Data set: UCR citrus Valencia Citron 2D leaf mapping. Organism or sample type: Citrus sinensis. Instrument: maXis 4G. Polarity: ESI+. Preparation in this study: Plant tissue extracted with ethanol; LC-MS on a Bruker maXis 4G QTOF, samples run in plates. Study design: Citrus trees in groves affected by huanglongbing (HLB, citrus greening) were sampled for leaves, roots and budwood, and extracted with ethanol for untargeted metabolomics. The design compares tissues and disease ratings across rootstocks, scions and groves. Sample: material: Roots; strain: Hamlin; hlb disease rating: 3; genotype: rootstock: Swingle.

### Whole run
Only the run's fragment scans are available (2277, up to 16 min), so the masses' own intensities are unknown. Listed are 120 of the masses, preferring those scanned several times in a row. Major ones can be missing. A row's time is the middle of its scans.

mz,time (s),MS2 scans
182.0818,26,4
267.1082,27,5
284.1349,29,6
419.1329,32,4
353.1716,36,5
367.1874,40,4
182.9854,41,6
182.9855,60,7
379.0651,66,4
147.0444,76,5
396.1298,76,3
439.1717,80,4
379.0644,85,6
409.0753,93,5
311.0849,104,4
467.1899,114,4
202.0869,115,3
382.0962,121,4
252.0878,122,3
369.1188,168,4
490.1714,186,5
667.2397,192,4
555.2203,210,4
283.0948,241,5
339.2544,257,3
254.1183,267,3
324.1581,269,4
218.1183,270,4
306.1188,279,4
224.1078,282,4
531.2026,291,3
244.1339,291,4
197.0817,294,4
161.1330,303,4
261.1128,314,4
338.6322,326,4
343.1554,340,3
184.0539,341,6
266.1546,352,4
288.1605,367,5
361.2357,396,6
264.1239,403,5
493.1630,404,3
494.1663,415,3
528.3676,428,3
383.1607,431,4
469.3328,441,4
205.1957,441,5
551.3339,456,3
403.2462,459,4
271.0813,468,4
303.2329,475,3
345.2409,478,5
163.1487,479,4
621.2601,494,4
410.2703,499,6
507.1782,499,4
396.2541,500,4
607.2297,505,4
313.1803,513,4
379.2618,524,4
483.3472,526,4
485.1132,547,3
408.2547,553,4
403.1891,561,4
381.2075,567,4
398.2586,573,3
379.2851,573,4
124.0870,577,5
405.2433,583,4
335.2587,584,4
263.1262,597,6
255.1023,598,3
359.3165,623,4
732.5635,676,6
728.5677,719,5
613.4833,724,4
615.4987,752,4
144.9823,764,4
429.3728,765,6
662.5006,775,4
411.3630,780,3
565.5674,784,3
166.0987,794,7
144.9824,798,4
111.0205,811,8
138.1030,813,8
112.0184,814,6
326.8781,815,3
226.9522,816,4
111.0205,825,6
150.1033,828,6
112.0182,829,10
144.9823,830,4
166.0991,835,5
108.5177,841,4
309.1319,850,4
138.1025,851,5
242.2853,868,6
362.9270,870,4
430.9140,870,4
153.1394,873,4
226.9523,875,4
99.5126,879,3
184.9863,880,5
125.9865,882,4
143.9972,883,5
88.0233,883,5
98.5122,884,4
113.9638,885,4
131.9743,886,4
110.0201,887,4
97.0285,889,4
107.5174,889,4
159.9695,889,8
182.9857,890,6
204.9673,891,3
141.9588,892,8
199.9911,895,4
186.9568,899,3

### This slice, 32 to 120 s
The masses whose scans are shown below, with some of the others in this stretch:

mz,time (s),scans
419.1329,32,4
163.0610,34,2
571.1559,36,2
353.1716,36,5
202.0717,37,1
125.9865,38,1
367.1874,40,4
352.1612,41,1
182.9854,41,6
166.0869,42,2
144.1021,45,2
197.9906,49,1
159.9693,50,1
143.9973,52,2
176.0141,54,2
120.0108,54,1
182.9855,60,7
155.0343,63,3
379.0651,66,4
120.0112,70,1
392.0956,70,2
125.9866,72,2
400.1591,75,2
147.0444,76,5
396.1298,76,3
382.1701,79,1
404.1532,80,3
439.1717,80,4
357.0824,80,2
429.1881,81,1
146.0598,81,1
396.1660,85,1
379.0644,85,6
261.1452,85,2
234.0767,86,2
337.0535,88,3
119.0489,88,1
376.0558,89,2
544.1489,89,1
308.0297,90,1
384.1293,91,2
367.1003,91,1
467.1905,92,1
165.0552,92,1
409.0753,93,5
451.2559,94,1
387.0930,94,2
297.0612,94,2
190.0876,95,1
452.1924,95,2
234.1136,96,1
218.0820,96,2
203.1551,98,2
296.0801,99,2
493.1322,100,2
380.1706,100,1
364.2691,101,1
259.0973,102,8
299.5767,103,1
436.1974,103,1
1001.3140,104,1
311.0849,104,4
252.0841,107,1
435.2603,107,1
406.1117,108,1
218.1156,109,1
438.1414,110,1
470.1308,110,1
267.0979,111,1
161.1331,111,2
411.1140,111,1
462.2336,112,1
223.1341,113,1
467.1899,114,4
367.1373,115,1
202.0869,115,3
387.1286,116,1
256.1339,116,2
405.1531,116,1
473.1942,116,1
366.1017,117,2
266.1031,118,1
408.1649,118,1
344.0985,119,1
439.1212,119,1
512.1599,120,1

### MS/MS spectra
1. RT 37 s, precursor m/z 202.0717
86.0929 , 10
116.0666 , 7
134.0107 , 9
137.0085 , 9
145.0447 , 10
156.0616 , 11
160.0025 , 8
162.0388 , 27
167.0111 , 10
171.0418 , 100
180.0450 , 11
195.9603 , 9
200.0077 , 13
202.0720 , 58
Composition C8H12NO5+; not identified further. A better scan would help confirm this. Much of the strong signal is not assigned to this ion.

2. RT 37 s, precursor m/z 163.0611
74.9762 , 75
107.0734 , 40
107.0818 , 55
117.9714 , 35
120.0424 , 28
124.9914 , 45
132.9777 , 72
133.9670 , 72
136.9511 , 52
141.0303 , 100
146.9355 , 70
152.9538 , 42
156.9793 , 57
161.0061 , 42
Best ion formula, uncertain: C6H11O5+. A better scan would help confirm this. Much of the strong signal is not assigned to this ion.

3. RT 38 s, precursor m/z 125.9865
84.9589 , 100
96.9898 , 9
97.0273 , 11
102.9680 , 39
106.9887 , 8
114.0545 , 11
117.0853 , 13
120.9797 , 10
Likely calcium adduct ion: CaC3H4NO2+. (p = 0.65)

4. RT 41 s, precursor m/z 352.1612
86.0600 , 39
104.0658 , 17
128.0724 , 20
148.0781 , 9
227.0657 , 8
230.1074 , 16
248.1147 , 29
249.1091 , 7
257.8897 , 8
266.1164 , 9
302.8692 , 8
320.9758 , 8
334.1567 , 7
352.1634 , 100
Fragments with one fitting formula: 86.0600 C4H8NO+.

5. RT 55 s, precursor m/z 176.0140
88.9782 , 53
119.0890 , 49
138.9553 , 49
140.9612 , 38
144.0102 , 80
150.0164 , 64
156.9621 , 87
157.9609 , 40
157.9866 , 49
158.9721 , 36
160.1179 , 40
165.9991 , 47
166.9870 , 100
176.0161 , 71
Reads as inorganic or metal-containing ion. (p = 0.65)

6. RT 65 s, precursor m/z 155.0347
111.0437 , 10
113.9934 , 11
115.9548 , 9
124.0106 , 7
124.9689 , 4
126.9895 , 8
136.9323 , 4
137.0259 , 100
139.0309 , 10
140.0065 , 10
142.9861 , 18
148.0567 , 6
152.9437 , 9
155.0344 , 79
Composition C7H7O4+; not identified further. A better scan would help confirm this.

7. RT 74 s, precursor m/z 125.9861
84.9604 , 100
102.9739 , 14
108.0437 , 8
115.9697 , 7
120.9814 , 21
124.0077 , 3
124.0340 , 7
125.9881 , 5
Likely calcium adduct ion: CaC3H4NO2+. (p = 0.65)

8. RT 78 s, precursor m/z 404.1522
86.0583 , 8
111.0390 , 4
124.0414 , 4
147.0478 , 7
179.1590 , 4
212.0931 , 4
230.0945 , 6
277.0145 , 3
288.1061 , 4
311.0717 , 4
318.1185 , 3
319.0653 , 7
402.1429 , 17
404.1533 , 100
Best ion formula, uncertain: C15H27NNaO10+. This ion alone may not settle the call.

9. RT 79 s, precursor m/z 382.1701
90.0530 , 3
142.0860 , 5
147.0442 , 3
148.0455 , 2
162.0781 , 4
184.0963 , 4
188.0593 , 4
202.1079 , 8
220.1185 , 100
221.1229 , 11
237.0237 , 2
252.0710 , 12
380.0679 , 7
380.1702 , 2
[M+H]+ of C15H27NO10; a weak lead is CC(C)(COC1OC(CO)C(O)C(O)C1O)C(O)C(=O)NCCC(=O)O or something close to it. (p = 0.54). Class: Fatty Acyls.
Chance of each structure for C15H27NO10 [M+H]+: CC(C)(COC1OC(CO)C(O)C(O)C1O)C(O)C(=O)NCCC(=O)O 0.23; other 0.77
Peak formulas, by exact mass: m/z 252.0710 C8H14NO8+; m/z 220.1185 C9H18NO5+; m/z 202.1079 C9H16NO4+; m/z 142.0860 C7H12NO2+

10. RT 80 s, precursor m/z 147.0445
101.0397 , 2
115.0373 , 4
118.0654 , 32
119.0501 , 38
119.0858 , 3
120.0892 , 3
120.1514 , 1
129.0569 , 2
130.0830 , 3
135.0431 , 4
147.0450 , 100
Composition C9H7O2+; not identified further. (p = 0.99).
Peak formulas, by exact mass: m/z 147.0450 C9H7O2+ precursor; m/z 119.0501 C8H7O+ loss of CO; m/z 101.0397 C8H5+ loss of CH2O2

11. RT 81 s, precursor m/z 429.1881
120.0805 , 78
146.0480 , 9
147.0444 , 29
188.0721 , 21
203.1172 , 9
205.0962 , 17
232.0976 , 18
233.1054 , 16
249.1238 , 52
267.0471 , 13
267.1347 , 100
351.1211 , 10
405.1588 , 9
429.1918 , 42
C19H29N2O9+; most likely C19H28N2O9 as [M+H]+. No structure assigned. A better scan would help confirm this. (p = 0.78).
Peak formulas, by exact mass: m/z 429.1918 C19H29N2O9+ precursor; m/z 267.1347 C13H19N2O4+; m/z 267.0471 C7H11N2O9+; m/z 249.1238 C13H17N2O3+; m/z 233.1054 C13H15NO3+•; m/z 232.0976 C13H14NO3+; m/z 147.0444 C9H7O2+; m/z 120.0805 C8H10N+

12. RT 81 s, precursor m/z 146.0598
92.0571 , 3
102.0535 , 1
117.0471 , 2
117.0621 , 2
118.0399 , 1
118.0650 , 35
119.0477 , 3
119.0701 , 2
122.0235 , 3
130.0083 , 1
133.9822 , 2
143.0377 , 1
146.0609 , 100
Neutral losses: CO to 118.0650. Fragments with one fitting formula: 118.0650 C8H8N+.

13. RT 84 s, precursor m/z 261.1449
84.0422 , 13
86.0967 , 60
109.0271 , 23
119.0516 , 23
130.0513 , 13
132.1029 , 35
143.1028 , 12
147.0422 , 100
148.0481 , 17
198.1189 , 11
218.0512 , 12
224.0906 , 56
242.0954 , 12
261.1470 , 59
Composition C11H21N2O5+; not identified further. A better scan would help confirm this.

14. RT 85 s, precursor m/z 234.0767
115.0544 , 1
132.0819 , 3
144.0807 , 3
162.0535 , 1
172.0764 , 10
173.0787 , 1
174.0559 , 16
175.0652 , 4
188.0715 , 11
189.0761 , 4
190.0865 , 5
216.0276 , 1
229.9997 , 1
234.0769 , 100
C12H12NO4+; most likely C12H11NO4 as [M+H]+. No structure assigned. (p = 0.92).
Peak formulas, by exact mass: m/z 234.0769 C12H12NO4+ precursor; m/z 190.0865 C11H12NO2+ loss of CO2; m/z 188.0715 C11H10NO2+ loss of CH2O2; m/z 174.0559 C10H8NO2+ loss of C2H4O2; m/z 172.0764 C11H10NO+ loss of CH2O3; m/z 144.0807 C10H10N+ loss of C2H2O4; m/z 132.0819 C9H10N+; m/z 115.0544 C9H7+

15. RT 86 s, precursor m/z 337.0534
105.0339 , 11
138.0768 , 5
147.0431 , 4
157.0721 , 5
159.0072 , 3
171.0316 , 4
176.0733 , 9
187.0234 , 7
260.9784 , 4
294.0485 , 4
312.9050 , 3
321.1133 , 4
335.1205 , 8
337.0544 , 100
No confident match or formula.

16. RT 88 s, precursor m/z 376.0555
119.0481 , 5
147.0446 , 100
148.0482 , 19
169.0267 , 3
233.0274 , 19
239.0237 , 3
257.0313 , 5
Unassigned.

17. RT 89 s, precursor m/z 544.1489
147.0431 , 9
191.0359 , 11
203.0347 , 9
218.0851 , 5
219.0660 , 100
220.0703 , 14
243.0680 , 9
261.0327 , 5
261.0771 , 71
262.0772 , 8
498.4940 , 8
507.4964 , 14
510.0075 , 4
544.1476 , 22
Unknown.

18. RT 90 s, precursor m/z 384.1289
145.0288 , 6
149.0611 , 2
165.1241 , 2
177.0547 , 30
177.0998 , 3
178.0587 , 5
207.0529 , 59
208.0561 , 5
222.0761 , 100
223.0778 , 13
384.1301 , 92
C17H22NO9+; most likely C17H21NO9 as [M+H]+. No structure assigned. (p = 0.83).
Peak formulas, by exact mass: m/z 384.1301 C17H22NO9+ precursor; m/z 222.0761 C11H12NO4+; m/z 207.0529 C10H9NO4+•; m/z 177.0547 C10H9O3+; m/z 145.0288 C9H5O2+

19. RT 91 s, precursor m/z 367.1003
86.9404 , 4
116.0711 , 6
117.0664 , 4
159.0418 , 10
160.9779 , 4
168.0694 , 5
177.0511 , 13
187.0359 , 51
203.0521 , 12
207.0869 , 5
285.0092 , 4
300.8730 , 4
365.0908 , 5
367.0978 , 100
Neutral losses: C6H12O6 to 187.0359. Fragments with one fitting formula: 117.0664 C4H9N2O2+, 116.0711 C5H10NO2+.

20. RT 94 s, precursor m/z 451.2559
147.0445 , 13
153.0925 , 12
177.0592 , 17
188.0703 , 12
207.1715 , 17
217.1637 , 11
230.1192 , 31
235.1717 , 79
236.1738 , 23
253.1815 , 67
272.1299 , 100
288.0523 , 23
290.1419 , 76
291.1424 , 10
Best ion formula, uncertain: C21H39O10+. A better scan would help confirm this. Much of the strong signal is not assigned to this ion.

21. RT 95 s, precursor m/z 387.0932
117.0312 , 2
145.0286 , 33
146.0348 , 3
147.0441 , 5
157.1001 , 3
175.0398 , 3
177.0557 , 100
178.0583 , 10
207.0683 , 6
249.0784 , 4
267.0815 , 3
C16H19O11+; most likely C16H18O11 as [M+H]+. No structure assigned. (p = 0.96).
Peak formulas, by exact mass: m/z 177.0557 C10H9O3+; m/z 147.0441 C9H7O2+; m/z 145.0286 C9H5O2+

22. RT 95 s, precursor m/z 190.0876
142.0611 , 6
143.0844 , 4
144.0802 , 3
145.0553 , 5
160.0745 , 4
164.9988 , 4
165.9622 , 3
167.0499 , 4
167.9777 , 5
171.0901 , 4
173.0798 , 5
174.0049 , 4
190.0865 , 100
Best ion formula, uncertain: C11H12NO2+. Possibly formed in the source.

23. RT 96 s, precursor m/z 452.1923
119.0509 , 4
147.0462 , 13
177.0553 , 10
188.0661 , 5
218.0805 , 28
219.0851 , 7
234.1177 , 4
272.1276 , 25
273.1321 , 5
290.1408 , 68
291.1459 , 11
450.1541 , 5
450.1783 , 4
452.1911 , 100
Best ion formula, uncertain: C22H30NO9+. A better scan would help confirm this.

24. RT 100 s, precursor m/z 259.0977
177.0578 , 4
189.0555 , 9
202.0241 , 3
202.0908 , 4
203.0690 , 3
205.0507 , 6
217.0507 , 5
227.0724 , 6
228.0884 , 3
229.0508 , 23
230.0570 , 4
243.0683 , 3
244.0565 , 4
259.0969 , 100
Composition C15H15O4+; not identified further. (p = 0.97).
Chance of each structure for C15H14O4 [M+H]+: 5-Methoxyseselin, COc1cc2c(c3oc(=O)ccc13)C=CC(C)(C)O2 0.07; Ptaeroxylin, CC1=CCc2c(cc3oc(C)cc(=O)c3c2O)OC1 0.06; Xanthoxyletin, COc1c2c(cc3oc(=O)ccc13)OC(C)(C)C=C2 0.06; other 0.81
Peak formulas, by exact mass: m/z 259.0969 C15H15O4+ precursor; m/z 229.0508 C13H9O4+ loss of C2H6; m/z 217.0507 C12H9O4+ loss of C3H6; m/z 205.0507 C11H9O4+ loss of C4H6; m/z 189.0555 C11H9O3+ loss of C4H6O

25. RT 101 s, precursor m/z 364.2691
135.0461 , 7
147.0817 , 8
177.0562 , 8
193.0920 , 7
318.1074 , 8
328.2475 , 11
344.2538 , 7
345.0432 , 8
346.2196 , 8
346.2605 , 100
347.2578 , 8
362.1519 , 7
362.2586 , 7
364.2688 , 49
Best ion formula, uncertain: C18H38NO6+. A better scan would help confirm this. (p = 0.59).
Peak formulas, by exact mass: m/z 364.2688 C18H38NO6+ precursor; m/z 346.2605 C18H36NO5+ loss of H2O; m/z 147.0817 C10H11O+

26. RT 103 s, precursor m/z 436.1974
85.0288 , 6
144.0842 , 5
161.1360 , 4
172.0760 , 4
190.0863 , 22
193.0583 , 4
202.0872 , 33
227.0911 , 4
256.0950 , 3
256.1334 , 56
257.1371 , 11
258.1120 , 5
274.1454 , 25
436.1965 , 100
Best ion formula, uncertain: C22H30NO8+. (p = 0.81).
Peak formulas, by exact mass: m/z 436.1965 C22H30NO8+ precursor; m/z 258.1120 C15H16NO3+; m/z 256.1334 C16H18NO2+; m/z 227.0911 C11H15O5+; m/z 202.0872 C12H12NO2+; m/z 190.0863 C11H12NO2+; m/z 172.0760 C11H10NO+; m/z 85.0288 C4H5O2+

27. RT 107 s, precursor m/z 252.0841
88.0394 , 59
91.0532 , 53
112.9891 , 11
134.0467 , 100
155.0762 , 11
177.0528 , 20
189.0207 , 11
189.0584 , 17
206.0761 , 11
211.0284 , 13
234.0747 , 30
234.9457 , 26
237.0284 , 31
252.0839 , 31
Neutral losses: C2H5NO2 to 177.0528. Fragments with one fitting formula: 134.0467 C5H4N5+, 88.0394 C3H6NO2+.

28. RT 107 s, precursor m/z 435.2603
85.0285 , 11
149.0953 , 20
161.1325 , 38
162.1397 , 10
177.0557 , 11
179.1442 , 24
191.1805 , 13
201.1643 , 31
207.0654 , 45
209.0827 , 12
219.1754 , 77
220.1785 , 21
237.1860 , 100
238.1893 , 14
C21H39O9+; most likely C21H38O9 as [M+H]+. No structure assigned. (p = 0.89).
Peak formulas, by exact mass: m/z 237.1860 C15H25O2+; m/z 219.1754 C15H23O+; m/z 207.0654 C11H11O4+; m/z 201.1643 C15H21+; m/z 191.1805 C14H23+; m/z 179.1442 C12H19O+; m/z 177.0557 C10H9O3+; m/z 161.1325 C12H17+; m/z 85.0285 C4H5O2+

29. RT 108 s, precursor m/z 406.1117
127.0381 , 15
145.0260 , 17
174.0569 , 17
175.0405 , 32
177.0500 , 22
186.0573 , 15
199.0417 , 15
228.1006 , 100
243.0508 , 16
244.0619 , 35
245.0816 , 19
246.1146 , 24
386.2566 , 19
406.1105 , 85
Best ion formula, uncertain: C17H21NNaO9+. This ion alone may not settle the call.

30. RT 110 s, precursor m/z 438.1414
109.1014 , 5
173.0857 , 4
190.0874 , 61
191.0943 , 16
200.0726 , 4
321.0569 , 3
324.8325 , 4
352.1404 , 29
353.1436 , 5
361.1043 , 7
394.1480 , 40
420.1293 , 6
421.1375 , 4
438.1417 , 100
Neutral losses: C3H2O3 to 352.1404. Fragments with one fitting formula: 109.1014 C8H13+.

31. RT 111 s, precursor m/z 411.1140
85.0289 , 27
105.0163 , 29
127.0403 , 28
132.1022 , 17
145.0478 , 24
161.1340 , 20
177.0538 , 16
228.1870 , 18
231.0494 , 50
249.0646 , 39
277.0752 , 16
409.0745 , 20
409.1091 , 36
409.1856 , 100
Neutral losses: C6H12O6 to 231.0494. Fragments with one fitting formula: 132.1022 C6H14NO2+, 85.0289 C4H5O2+.

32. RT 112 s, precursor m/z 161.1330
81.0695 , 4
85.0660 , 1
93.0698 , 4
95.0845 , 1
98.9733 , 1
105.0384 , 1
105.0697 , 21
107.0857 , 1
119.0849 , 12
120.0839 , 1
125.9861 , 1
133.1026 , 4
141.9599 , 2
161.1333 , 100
Composition C12H17+; not identified further. A better scan would help confirm this. (p = 0.98).
Peak formulas, by exact mass: m/z 161.1333 C12H17+ precursor; m/z 119.0849 C9H11+ loss of C3H6; m/z 107.0857 C8H11+ loss of C4H6; m/z 105.0697 C8H9+ loss of C4H8; m/z 93.0698 C7H9+ loss of C5H8; m/z 81.0695 C6H9+ loss of C6H8

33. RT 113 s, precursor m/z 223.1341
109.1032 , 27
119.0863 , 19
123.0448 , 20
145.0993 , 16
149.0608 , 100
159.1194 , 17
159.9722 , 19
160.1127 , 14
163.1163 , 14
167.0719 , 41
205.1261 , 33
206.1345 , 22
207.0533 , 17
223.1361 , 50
Neutral losses: C4H8 to 167.0719. Fragments with one fitting formula: 160.1127 C11H14N+, 119.0863 C9H11+.

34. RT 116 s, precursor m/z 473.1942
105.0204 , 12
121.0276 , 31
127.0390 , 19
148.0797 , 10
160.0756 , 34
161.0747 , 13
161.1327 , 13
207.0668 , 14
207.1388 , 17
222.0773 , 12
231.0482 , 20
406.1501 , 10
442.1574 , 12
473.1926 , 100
Fragments with one fitting formula: 161.1327 C12H17+, 160.0756 C10H10NO+, 127.0390 C6H7O3+.

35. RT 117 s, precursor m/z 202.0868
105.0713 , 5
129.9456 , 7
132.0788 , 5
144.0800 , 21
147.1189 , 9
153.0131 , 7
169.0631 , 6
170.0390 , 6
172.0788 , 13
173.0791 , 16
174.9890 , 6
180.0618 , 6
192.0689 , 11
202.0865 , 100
Composition C12H12NO2+; not identified further. A better scan would help confirm this.

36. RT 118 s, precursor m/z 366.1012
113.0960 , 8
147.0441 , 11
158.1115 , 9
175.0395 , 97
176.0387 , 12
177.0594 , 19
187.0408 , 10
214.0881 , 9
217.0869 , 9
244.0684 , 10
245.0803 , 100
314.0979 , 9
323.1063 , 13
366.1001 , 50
Best ion formula, uncertain: C17H20NO6S+. A better scan would help confirm this. (p = 0.82).
Peak formulas, by exact mass: m/z 366.1001 C17H20NO6S+ precursor; m/z 245.0803 C14H13O4+; m/z 217.0869 C13H13O3+; m/z 176.0387 C6H10NO3S+; m/z 175.0395 C10H7O3+; m/z 147.0441 C9H7O2+; m/z 113.0960 C7H13O+

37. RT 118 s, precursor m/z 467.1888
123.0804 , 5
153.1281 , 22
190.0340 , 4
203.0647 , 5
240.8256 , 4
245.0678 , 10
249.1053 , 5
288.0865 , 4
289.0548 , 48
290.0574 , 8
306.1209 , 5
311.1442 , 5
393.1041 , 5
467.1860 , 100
Fragments with one fitting formula: 153.1281 C10H17O+, 123.0804 C8H11O+.

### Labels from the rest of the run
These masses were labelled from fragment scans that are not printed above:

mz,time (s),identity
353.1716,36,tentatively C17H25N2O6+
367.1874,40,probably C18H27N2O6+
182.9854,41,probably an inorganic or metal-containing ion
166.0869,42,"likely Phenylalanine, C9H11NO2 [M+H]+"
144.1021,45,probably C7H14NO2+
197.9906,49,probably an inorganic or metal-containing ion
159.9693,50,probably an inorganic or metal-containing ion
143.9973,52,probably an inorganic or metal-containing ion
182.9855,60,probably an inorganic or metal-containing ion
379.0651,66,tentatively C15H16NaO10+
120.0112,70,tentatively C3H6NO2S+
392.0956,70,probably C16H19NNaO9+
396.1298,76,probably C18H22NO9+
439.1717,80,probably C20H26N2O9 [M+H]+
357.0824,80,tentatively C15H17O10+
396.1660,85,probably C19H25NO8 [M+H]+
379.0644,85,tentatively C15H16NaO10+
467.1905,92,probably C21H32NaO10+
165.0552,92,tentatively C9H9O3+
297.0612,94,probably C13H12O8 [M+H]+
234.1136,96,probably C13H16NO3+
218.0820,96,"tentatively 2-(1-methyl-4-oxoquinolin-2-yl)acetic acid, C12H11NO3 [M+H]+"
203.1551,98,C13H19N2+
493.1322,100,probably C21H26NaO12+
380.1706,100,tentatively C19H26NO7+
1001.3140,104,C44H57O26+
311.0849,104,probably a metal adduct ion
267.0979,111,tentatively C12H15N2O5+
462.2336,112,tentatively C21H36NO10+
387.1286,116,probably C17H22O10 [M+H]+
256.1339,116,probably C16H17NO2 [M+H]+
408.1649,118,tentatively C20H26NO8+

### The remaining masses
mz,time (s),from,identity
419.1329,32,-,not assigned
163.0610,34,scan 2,tentatively C6H11O5+ (the spectrum may be mixed)
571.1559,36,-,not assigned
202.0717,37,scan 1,probably C8H12NO5+ (the spectrum may be mixed)
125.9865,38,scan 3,probably a calcium adduct ion
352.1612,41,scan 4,not assigned
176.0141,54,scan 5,probably an inorganic or metal-containing ion
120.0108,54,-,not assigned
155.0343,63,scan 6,probably C7H7O4+
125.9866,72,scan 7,probably a calcium adduct ion
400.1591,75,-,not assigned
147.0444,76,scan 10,C9H7O2+
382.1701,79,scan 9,"tentatively CC(C)(COC1OC(CO)C(O)C(O)C1O)C(O)C(=O)NCCC(=O)O or an isomer, C15H27NO10 [M+H]+"
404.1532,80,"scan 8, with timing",probably [M+Na]+ of the molecule that gives 382.1701 (C15H27NO10)
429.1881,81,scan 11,probably C19H28N2O9 [M+H]+
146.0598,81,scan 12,not assigned
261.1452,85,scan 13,probably C11H21N2O5+
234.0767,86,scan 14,probably C12H11NO4 [M+H]+
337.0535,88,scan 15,not assigned
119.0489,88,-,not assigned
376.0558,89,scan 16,not assigned
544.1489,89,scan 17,not assigned
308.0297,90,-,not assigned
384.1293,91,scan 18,probably C17H21NO9 [M+H]+
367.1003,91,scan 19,not assigned
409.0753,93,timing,probably [M+Na]+ of the molecule that gives 387.0930 (C16H18O11)
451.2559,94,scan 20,tentatively C21H39O10+ (the spectrum may be mixed)
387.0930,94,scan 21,probably C16H18O11 [M+H]+
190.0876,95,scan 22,tentatively C11H12NO2+
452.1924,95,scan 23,tentatively C22H30NO9+
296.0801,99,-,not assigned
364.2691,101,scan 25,tentatively C18H38NO6+
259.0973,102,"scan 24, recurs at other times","C15H15O4+ (perhaps background, or a peak's tail)"
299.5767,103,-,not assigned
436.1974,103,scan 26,tentatively C22H30NO8+
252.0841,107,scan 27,not assigned
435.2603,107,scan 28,probably C21H38O9 [M+H]+
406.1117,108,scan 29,tentatively C17H21NNaO9+
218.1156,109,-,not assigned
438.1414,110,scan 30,not assigned
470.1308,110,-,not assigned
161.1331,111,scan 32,probably C12H17+
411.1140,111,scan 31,not assigned
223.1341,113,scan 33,not assigned
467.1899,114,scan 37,not assigned
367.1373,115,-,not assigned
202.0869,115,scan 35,probably C12H12NO2+
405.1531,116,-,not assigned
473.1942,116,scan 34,not assigned
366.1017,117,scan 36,tentatively C17H20NO6S+
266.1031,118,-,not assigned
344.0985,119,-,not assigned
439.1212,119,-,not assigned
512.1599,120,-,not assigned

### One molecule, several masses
- At 79 s, 2 masses probably come from one molecule, tentatively CC(C)(COC1OC(CO)C(O)C(O)C1O)C(O)C(=O)NCCC(=O)O or an isomer (C15H27NO10): 382.1701 [M+H]+ and 404.1532 [M+Na]+.
- At 94 s, 2 masses probably come from one molecule, C16H18O11: 387.0930 [M+H]+ and 409.0753 [M+Na]+.